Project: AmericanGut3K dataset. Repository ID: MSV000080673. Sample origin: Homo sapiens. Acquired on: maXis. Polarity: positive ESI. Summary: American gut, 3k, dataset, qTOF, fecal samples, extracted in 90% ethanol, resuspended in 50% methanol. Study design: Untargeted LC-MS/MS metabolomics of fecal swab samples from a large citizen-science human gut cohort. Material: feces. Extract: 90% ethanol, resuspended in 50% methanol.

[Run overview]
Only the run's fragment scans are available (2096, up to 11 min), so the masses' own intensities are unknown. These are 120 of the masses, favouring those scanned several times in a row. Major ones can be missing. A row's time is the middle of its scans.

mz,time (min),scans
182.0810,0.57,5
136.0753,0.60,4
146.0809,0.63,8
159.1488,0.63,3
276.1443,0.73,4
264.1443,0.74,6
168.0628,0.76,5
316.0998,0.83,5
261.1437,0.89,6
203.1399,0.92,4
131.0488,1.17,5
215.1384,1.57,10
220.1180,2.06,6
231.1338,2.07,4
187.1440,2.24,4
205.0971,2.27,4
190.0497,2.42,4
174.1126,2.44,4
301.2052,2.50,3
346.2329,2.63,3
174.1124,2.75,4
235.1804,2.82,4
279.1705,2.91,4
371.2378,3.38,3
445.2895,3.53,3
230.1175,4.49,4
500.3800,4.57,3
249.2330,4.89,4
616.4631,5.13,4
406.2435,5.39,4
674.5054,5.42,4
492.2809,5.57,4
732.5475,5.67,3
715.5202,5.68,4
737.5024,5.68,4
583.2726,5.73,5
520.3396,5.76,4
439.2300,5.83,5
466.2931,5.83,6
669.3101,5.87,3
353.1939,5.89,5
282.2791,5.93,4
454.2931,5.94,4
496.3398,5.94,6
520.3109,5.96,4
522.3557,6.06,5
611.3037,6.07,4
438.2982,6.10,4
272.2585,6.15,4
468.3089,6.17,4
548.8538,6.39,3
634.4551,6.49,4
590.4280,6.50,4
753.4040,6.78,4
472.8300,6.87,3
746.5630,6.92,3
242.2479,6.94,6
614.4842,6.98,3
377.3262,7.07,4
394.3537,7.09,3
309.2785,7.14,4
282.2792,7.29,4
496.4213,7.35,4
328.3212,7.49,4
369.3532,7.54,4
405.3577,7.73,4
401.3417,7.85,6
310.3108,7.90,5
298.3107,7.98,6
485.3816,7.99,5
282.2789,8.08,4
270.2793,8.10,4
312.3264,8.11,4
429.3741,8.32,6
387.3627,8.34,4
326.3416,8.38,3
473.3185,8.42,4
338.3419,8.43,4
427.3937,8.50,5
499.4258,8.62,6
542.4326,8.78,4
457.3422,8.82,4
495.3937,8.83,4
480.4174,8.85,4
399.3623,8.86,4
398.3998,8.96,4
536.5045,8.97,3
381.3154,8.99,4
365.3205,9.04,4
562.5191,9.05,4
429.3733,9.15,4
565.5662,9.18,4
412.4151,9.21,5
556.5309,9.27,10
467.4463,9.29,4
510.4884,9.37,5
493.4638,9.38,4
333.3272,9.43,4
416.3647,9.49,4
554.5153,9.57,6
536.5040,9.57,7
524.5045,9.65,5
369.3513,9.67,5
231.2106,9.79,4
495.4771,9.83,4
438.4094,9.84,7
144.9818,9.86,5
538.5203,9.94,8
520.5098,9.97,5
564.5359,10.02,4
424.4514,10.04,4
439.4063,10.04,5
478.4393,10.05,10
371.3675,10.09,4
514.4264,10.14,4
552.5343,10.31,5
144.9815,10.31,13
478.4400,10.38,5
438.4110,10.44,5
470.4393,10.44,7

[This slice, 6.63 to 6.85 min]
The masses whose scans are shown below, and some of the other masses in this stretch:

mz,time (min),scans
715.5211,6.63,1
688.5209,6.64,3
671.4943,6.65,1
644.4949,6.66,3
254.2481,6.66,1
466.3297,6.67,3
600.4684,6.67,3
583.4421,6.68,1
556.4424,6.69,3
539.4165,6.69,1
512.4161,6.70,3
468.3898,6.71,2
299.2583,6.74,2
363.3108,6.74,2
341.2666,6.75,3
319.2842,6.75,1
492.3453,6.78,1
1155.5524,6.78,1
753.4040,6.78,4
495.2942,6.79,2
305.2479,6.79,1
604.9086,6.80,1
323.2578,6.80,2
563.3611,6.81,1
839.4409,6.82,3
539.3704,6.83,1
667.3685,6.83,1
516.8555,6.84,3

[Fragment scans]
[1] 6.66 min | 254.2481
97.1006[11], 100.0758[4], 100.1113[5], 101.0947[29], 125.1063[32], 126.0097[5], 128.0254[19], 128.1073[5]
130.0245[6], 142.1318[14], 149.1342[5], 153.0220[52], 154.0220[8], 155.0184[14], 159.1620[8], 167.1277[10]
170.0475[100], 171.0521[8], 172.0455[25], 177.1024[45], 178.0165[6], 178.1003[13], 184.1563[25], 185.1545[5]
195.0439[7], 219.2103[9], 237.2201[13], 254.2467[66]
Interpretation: The ion is C16H32NO+. This scan alone may not settle the call. Much of the strong signal is not assigned to this ion.

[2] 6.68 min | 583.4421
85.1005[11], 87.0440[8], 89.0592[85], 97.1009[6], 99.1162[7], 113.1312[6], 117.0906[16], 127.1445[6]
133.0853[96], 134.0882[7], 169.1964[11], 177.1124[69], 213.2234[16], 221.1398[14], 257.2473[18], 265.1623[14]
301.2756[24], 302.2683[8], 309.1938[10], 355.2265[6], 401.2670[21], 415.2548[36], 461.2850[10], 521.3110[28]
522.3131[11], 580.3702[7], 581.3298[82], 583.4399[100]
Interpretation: Tentatively Polidocanol, CCCCCCCCCCCCOCCOCCOCCOCCOCCOCCOCCOCCOCCO or a related isomer (C30H62O10, [M+H]+). This ion alone may not settle the call.
Peak formulas, by exact mass:
- 85.1005 C6H13+
- 87.0440 C4H7O2+
- 89.0592 C4H9O2+
- 97.1009 C7H13+
- 99.1162 C7H15+
- 113.1312 C8H17+
- 117.0906 C6H13O2+
- 133.0853 C6H13O3+
- 257.2473 C16H33O2+
- 583.4399 C30H63O10+ (precursor)

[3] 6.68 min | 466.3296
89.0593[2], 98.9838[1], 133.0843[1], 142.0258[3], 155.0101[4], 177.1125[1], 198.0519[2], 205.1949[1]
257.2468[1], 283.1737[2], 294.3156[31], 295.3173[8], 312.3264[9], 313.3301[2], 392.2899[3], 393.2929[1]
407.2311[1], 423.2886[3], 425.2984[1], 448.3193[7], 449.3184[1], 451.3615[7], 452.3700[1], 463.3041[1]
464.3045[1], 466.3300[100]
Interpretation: Likely formula C23H48NO6P ([M+H]+, ion C23H49NO6P+). Likely class: Glycerophospholipids.
Possible structures for C23H48NO6P [M+H]+ (probability):
- CCCCCCCCC=CCCCCCCCCNCCOP(=O)(O)OCC(O)CO (in silico): 9%
- none of these: 91%
Peak formulas, by exact mass:
- 142.0258 C2H9NO4P+
- 155.0101 C3H8O5P+
- 198.0519 C5H13NO5P+
- 294.3156 C20H40N+ loss of C3H9O6P
- 466.3300 C23H49NO6P+ (precursor)

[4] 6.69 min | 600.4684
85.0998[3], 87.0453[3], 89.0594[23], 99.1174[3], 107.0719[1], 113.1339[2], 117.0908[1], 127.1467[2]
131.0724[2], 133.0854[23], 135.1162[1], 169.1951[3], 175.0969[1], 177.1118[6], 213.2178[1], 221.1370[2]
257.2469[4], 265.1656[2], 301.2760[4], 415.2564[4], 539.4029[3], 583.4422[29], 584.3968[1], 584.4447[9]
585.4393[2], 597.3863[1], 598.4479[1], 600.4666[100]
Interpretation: Elutes with scan 2, and together they fit one molecule, C30H62O10, as [M+H]+ there and [M+NH4]+ here. Tentatively Polidocanol, CCCCCCCCCCCCOCCOCCOCCOCCOCCOCCOCCOCCOCCO or a related isomer (C30H62O10, [M+NH4]+). Likely class: Organooxygen compounds.
Peak formulas, by exact mass:
- 89.0594 C4H9O2+
- 99.1174 C7H15+
- 117.0908 C6H13O2+
- 133.0854 C6H13O3+
- 169.1951 C12H25+
- 221.1370 C10H21O5+
- 257.2469 C16H33O2+
- 301.2760 C21H35N+•
- 600.4666 C30H66NO10+ (precursor)

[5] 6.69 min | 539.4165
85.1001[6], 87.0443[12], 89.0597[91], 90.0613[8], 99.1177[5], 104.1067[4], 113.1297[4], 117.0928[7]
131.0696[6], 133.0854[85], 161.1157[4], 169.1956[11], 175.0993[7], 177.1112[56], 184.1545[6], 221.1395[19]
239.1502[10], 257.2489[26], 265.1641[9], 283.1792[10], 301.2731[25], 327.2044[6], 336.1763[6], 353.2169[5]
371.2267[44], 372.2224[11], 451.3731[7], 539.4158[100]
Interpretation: Likely formula C28H58O9 ([M+H]+, ion C28H59O9+). Likely class: Organooxygen compounds.
Possible structures for C28H58O9 [M+H]+ (probability):
- Octaethylene glycol monododecyl ether, CCCCCCCCCCCCOCCOCCOCCOCCOCCOCCOCCOCCO: 50%
- none of these: 50%
Peak formulas, by exact mass:
- 85.1001 C6H13+
- 87.0443 C4H7O2+
- 89.0597 C4H9O2+
- 131.0696 C6H11O3+
- 133.0854 C6H13O3+
- 169.1956 C12H25+
- 265.1641 C12H25O6+
- 301.2731 C18H37O3+
- 353.2169 C16H33O8+ loss of C12H26O
- 371.2267 C16H35O9+ loss of C12H24
- 539.4158 C28H59O9+ (precursor)

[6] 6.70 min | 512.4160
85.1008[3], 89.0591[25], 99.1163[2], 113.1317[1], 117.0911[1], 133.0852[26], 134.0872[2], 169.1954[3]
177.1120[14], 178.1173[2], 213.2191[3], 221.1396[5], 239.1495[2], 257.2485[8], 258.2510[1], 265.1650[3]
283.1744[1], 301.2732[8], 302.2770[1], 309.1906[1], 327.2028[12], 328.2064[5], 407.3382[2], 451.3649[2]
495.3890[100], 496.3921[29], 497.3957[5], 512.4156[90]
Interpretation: Tentatively Dodecylheptaglycol, CCCCCCCCCCCCOCCOCCOCCOCCOCCOCCOCCO or a related isomer (C26H54O8, [M+NH4]+). Likely class: Organooxygen compounds.
Peak formulas, by exact mass:
- 89.0591 C4H9O2+
- 133.0852 C6H13O3+
- 495.3890 C26H55O8+ loss of NH3
- 512.4156 C26H58NO8+ (precursor)

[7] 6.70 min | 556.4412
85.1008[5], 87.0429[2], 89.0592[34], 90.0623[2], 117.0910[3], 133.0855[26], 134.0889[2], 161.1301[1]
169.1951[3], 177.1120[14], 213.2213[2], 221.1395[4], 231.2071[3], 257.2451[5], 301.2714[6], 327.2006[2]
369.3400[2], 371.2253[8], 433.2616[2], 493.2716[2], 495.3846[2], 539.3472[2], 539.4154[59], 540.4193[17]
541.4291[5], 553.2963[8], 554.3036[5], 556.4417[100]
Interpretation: Appears at about the same time as scan 5, and together they fit one molecule, C28H58O9, as [M+H]+ there and [M+NH4]+ here. Tentatively Octaethylene glycol monododecyl ether, CCCCCCCCCCCCOCCOCCOCCOCCOCCOCCOCCOCCO or a related isomer (C28H58O9, [M+NH4]+). Likely class: Organooxygen compounds.
Peak formulas, by exact mass:
- 85.1008 C6H13+
- 87.0429 C4H7O2+
- 89.0592 C4H9O2+
- 117.0910 C6H13O2+
- 133.0855 C6H13O3+
- 169.1951 C12H25+
- 327.2006 C14H31O8+
- 539.4154 C28H59O9+ loss of NH3
- 556.4417 C28H62NO9+ (precursor)

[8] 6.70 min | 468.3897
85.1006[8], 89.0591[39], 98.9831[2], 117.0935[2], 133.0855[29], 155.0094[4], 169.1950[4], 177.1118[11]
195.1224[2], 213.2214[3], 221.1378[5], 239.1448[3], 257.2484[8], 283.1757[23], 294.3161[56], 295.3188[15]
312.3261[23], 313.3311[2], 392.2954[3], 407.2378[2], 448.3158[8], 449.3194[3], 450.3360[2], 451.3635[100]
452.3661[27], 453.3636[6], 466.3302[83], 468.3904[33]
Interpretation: Likely formula C24H50O7 ([M+NH4]+, ion C24H54NO7+).

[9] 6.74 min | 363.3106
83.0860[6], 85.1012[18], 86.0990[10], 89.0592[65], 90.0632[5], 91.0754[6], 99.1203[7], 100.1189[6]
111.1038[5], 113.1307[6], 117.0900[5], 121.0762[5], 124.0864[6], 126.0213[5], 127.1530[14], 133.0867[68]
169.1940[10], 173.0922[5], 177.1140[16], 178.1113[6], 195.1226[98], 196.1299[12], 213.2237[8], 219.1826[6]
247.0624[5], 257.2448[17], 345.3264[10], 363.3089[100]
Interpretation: Likely formula C20H42O5 ([M+H]+, ion C20H43O5+). Likely class: Organooxygen compounds. This scan alone may not settle the call.
Peak formulas, by exact mass:
- 83.0860 C6H11+
- 85.1012 C6H13+
- 91.0754 C4H11O2+
- 117.0900 C6H13O2+
- 169.1940 C12H25+ loss of C8H18O5
- 195.1226 C8H19O5+ loss of C12H24
- 363.3089 C20H43O5+ (precursor)

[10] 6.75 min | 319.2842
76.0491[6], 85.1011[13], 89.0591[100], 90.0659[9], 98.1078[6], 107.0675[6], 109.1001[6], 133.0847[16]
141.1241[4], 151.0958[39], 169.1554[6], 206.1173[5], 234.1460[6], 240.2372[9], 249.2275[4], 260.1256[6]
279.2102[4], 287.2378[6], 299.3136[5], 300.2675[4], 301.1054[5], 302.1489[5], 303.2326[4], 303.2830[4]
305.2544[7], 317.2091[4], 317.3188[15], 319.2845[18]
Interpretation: Likely formula C18H38O4 ([M+H]+, ion C18H39O4+). Likely class: Organooxygen compounds. This scan alone may not settle the call.
Peak formulas, by exact mass:
- 85.1011 C6H13+
- 109.1001 C8H13+
- 151.0958 C6H15O4+ loss of C12H24
- 319.2845 C18H39O4+ (precursor)

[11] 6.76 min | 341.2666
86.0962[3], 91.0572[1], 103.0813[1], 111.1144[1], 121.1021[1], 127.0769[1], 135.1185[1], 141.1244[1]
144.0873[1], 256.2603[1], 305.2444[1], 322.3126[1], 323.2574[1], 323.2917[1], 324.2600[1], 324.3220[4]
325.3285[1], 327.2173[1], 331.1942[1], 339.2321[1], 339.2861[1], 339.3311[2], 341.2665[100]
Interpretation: Comes out with scan 10, and the two masses fit one molecule, C18H38O4, as [M+H]+ there and [M+Na]+ here. Without that clue: Precursor loses 2 H2O to 305.2444. Fragments with one fitting formula: 86.0962 C5H12N+. Often a marker: 86.0962 (leucine or isoleucine immonium); isomers are possible.

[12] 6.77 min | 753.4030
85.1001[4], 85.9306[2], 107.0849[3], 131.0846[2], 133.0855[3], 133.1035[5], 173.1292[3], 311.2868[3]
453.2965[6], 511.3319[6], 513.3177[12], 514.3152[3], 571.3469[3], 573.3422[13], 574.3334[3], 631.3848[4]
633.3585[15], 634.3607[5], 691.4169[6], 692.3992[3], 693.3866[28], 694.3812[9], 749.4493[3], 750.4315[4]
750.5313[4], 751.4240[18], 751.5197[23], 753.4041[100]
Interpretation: Fragments with one fitting formula: 133.0855 C6H13O3+, 107.0849 C8H11+.

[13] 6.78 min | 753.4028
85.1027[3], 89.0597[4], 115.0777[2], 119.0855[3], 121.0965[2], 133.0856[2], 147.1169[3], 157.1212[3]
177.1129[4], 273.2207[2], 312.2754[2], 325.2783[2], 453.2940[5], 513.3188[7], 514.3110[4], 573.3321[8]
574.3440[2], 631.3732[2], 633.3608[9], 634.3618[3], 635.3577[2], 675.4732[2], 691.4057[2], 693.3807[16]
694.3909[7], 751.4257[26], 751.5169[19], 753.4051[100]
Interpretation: Precursor loses C2H4O2 to 693.3807. Fragments with one fitting formula: 147.1169 C11H15+, 133.0856 C6H13O3+, 121.0965 C4H13N2O2+, 119.0855 C9H11+, 89.0597 C4H9O2+. Often a marker: 89.0597 (polyethylene glycol unit); isomers are possible.

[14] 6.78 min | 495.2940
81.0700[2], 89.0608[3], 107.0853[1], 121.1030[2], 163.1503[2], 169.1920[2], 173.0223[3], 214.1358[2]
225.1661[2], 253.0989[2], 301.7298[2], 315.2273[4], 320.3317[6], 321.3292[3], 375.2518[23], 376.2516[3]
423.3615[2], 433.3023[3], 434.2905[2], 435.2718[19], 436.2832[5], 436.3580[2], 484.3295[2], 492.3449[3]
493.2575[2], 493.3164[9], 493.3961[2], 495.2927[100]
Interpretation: Ion formula probably C25H44NaO8+. This scan alone may not settle the call.
Peak formulas, by exact mass:
- 81.0700 C6H9+
- 107.0853 C8H11+
- 375.2518 C23H35O4+
- 435.2718 C23H40NaO6+ loss of C2H4O2
- 495.2927 C25H44NaO8+ (precursor)

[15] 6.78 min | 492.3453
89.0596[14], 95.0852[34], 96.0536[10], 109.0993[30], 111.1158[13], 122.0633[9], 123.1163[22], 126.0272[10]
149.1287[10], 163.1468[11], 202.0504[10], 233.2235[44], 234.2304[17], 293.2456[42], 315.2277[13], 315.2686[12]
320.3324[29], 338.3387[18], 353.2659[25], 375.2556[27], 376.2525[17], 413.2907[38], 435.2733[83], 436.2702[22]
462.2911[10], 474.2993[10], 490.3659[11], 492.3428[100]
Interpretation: Ion formula probably C25H51NO6P+. This scan alone may not settle the call.

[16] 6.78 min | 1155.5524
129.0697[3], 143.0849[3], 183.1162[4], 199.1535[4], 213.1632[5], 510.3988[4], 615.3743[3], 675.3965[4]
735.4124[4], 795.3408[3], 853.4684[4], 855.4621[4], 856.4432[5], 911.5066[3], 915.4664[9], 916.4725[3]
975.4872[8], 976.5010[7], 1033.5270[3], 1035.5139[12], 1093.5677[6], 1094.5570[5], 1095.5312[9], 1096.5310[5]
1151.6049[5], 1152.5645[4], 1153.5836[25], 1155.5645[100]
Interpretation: Precursor loses C6H12O6 to 975.4872. Fragments with one fitting formula: 143.0849 C11H11+, 129.0697 C10H9+.

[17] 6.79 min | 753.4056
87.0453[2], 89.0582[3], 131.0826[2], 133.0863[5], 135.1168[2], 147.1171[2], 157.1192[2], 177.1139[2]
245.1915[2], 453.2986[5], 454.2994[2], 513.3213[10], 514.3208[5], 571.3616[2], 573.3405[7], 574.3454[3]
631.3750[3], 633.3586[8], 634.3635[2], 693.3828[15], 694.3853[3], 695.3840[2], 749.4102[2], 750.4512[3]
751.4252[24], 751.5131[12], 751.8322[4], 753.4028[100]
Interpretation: Precursor loses C2H4O2 to 693.3828, C6H12O6 to 573.3405. Fragments with one fitting formula: 135.1168 C10H15+.

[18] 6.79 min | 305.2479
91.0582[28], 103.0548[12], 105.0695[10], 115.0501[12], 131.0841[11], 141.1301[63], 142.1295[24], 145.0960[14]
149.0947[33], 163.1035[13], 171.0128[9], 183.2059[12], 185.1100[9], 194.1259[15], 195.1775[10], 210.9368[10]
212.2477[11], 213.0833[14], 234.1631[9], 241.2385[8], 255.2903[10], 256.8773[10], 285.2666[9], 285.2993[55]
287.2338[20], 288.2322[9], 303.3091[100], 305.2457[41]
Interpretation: The ion is C20H33O2+. This scan alone may not settle the call.

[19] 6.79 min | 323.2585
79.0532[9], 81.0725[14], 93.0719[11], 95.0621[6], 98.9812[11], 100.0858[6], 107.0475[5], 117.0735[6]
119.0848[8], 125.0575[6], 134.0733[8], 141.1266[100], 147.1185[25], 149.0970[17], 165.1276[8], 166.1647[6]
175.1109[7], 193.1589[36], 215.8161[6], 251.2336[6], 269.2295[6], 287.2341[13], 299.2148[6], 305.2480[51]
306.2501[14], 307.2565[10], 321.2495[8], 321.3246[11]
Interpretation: Likely formula C20H34O3 ([M+H]+, ion C20H35O3+).

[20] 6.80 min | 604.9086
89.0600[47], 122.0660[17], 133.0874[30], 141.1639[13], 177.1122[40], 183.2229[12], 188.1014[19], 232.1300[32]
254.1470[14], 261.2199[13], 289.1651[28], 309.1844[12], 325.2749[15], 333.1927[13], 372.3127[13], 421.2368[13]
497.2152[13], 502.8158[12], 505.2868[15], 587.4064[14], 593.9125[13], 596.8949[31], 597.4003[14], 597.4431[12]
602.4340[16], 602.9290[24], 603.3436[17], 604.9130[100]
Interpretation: Fragments with one fitting formula: 141.1639 C10H21+, 89.0600 C4H9O2+. Often a marker: 89.0600 (polyethylene glycol unit); isomers are possible.

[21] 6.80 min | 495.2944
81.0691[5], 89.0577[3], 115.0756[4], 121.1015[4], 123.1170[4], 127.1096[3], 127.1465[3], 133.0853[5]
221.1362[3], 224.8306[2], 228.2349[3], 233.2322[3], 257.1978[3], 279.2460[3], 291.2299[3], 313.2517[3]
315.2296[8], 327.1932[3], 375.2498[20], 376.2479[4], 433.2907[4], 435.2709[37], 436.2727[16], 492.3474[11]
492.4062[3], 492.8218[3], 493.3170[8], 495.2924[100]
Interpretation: Ion formula probably C25H44NaO8+. This scan alone may not settle the call.
Peak formulas, by exact mass:
- 81.0691 C6H9+
- 115.0756 C6H11O2+
- 121.1015 C9H13+
- 123.1170 C9H15+
- 133.0853 C6H13O3+
- 313.2517 C22H33O+
- 315.2296 C19H32NaO2+ loss of C6H12O6
- 375.2498 C21H36NaO4+ loss of C4H8O4
- 433.2907 C24H42NaO5+ loss of CH2O3
- 435.2709 C23H40NaO6+ loss of C2H4O2
- 495.2924 C25H44NaO8+ (precursor)

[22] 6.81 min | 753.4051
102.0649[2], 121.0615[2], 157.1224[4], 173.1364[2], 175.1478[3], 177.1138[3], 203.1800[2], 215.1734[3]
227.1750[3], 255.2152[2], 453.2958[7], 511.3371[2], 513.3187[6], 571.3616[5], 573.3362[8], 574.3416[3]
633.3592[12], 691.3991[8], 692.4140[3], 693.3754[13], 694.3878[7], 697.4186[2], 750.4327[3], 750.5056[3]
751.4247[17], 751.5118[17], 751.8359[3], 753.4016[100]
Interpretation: Fragments with one fitting formula: 157.1224 C9H17O2+.

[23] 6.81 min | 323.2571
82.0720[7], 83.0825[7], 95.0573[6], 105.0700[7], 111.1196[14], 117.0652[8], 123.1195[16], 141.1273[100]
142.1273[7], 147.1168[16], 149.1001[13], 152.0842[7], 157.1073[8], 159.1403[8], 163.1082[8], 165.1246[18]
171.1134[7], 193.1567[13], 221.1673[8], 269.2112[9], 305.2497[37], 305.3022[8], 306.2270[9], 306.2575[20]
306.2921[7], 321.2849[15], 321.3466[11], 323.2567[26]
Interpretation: The ion is C20H35O3+. This scan alone may not settle the call.

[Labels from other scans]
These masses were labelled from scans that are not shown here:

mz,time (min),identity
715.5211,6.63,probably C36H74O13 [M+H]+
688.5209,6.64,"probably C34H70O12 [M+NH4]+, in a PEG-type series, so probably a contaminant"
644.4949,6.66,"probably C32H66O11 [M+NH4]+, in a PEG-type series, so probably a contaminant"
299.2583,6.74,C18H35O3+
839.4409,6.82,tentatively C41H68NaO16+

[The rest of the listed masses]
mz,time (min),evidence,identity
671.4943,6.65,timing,"probably [M+H]+ of the molecule that gives 688.5209 (C34H70O12), in a PEG-type series, so probably a contaminant"
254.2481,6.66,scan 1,probably C16H32NO+ (the spectrum may be mixed)
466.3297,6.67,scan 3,probably C23H48NO6P [M+H]+
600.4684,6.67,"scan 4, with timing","probably [M+NH4]+ of the molecule that gives 583.4421 (tentatively Polidocanol or an isomer), usually a lab contaminant"
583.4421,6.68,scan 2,"tentatively Polidocanol or an isomer, C30H62O10 [M+H]+, usually a lab contaminant"
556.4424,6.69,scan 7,"tentatively Octaethylene glycol monododecyl ether or an isomer, C28H58O9 [M+NH4]+, usually a lab contaminant"
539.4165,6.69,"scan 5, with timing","probably [M+H]+ of the molecule that gives 556.4424 (tentatively Octaethylene glycol monododecyl ether or an isomer), usually a lab contaminant"
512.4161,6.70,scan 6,"tentatively Dodecylheptaglycol or an isomer, C26H54O8 [M+NH4]+, usually a lab contaminant"
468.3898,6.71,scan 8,"probably C24H50O7 [M+NH4]+, in a PEG-type series, so probably a contaminant"
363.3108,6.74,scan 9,probably C20H42O5 [M+H]+
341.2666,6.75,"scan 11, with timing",probably [M+Na]+ of the molecule that gives 319.2842 (C18H38O4)
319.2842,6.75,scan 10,probably C18H38O4 [M+H]+
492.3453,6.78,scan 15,tentatively C25H51NO6P+
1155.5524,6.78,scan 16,no label
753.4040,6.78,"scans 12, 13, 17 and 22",no label
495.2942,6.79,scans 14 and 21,tentatively C25H44NaO8+
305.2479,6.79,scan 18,probably C20H33O2+
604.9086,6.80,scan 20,no label
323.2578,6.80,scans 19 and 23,probably C20H34O3 [M+H]+
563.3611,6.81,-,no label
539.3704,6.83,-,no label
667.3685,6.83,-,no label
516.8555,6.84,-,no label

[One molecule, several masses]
- At 6.64 min, 2 masses probably come from one molecule, C34H70O12, in a PEG-type series, so probably a contaminant: 688.5209 [M+NH4]+ and 671.4943 [M+H]+.
- At 6.68 min, 2 masses probably come from one molecule, tentatively Polidocanol or an isomer (C30H62O10), usually a lab contaminant: 583.4421 [M+H]+ and 600.4684 [M+NH4]+.
- At 6.69 min, 2 masses probably come from one molecule, tentatively Octaethylene glycol monododecyl ether or an isomer (C28H58O9), usually a lab contaminant: 556.4424 [M+NH4]+ and 539.4165 [M+H]+.
- At 6.75 min, 2 masses probably come from one molecule, C18H38O4: 319.2842 [M+H]+ and 341.2666 [M+Na]+.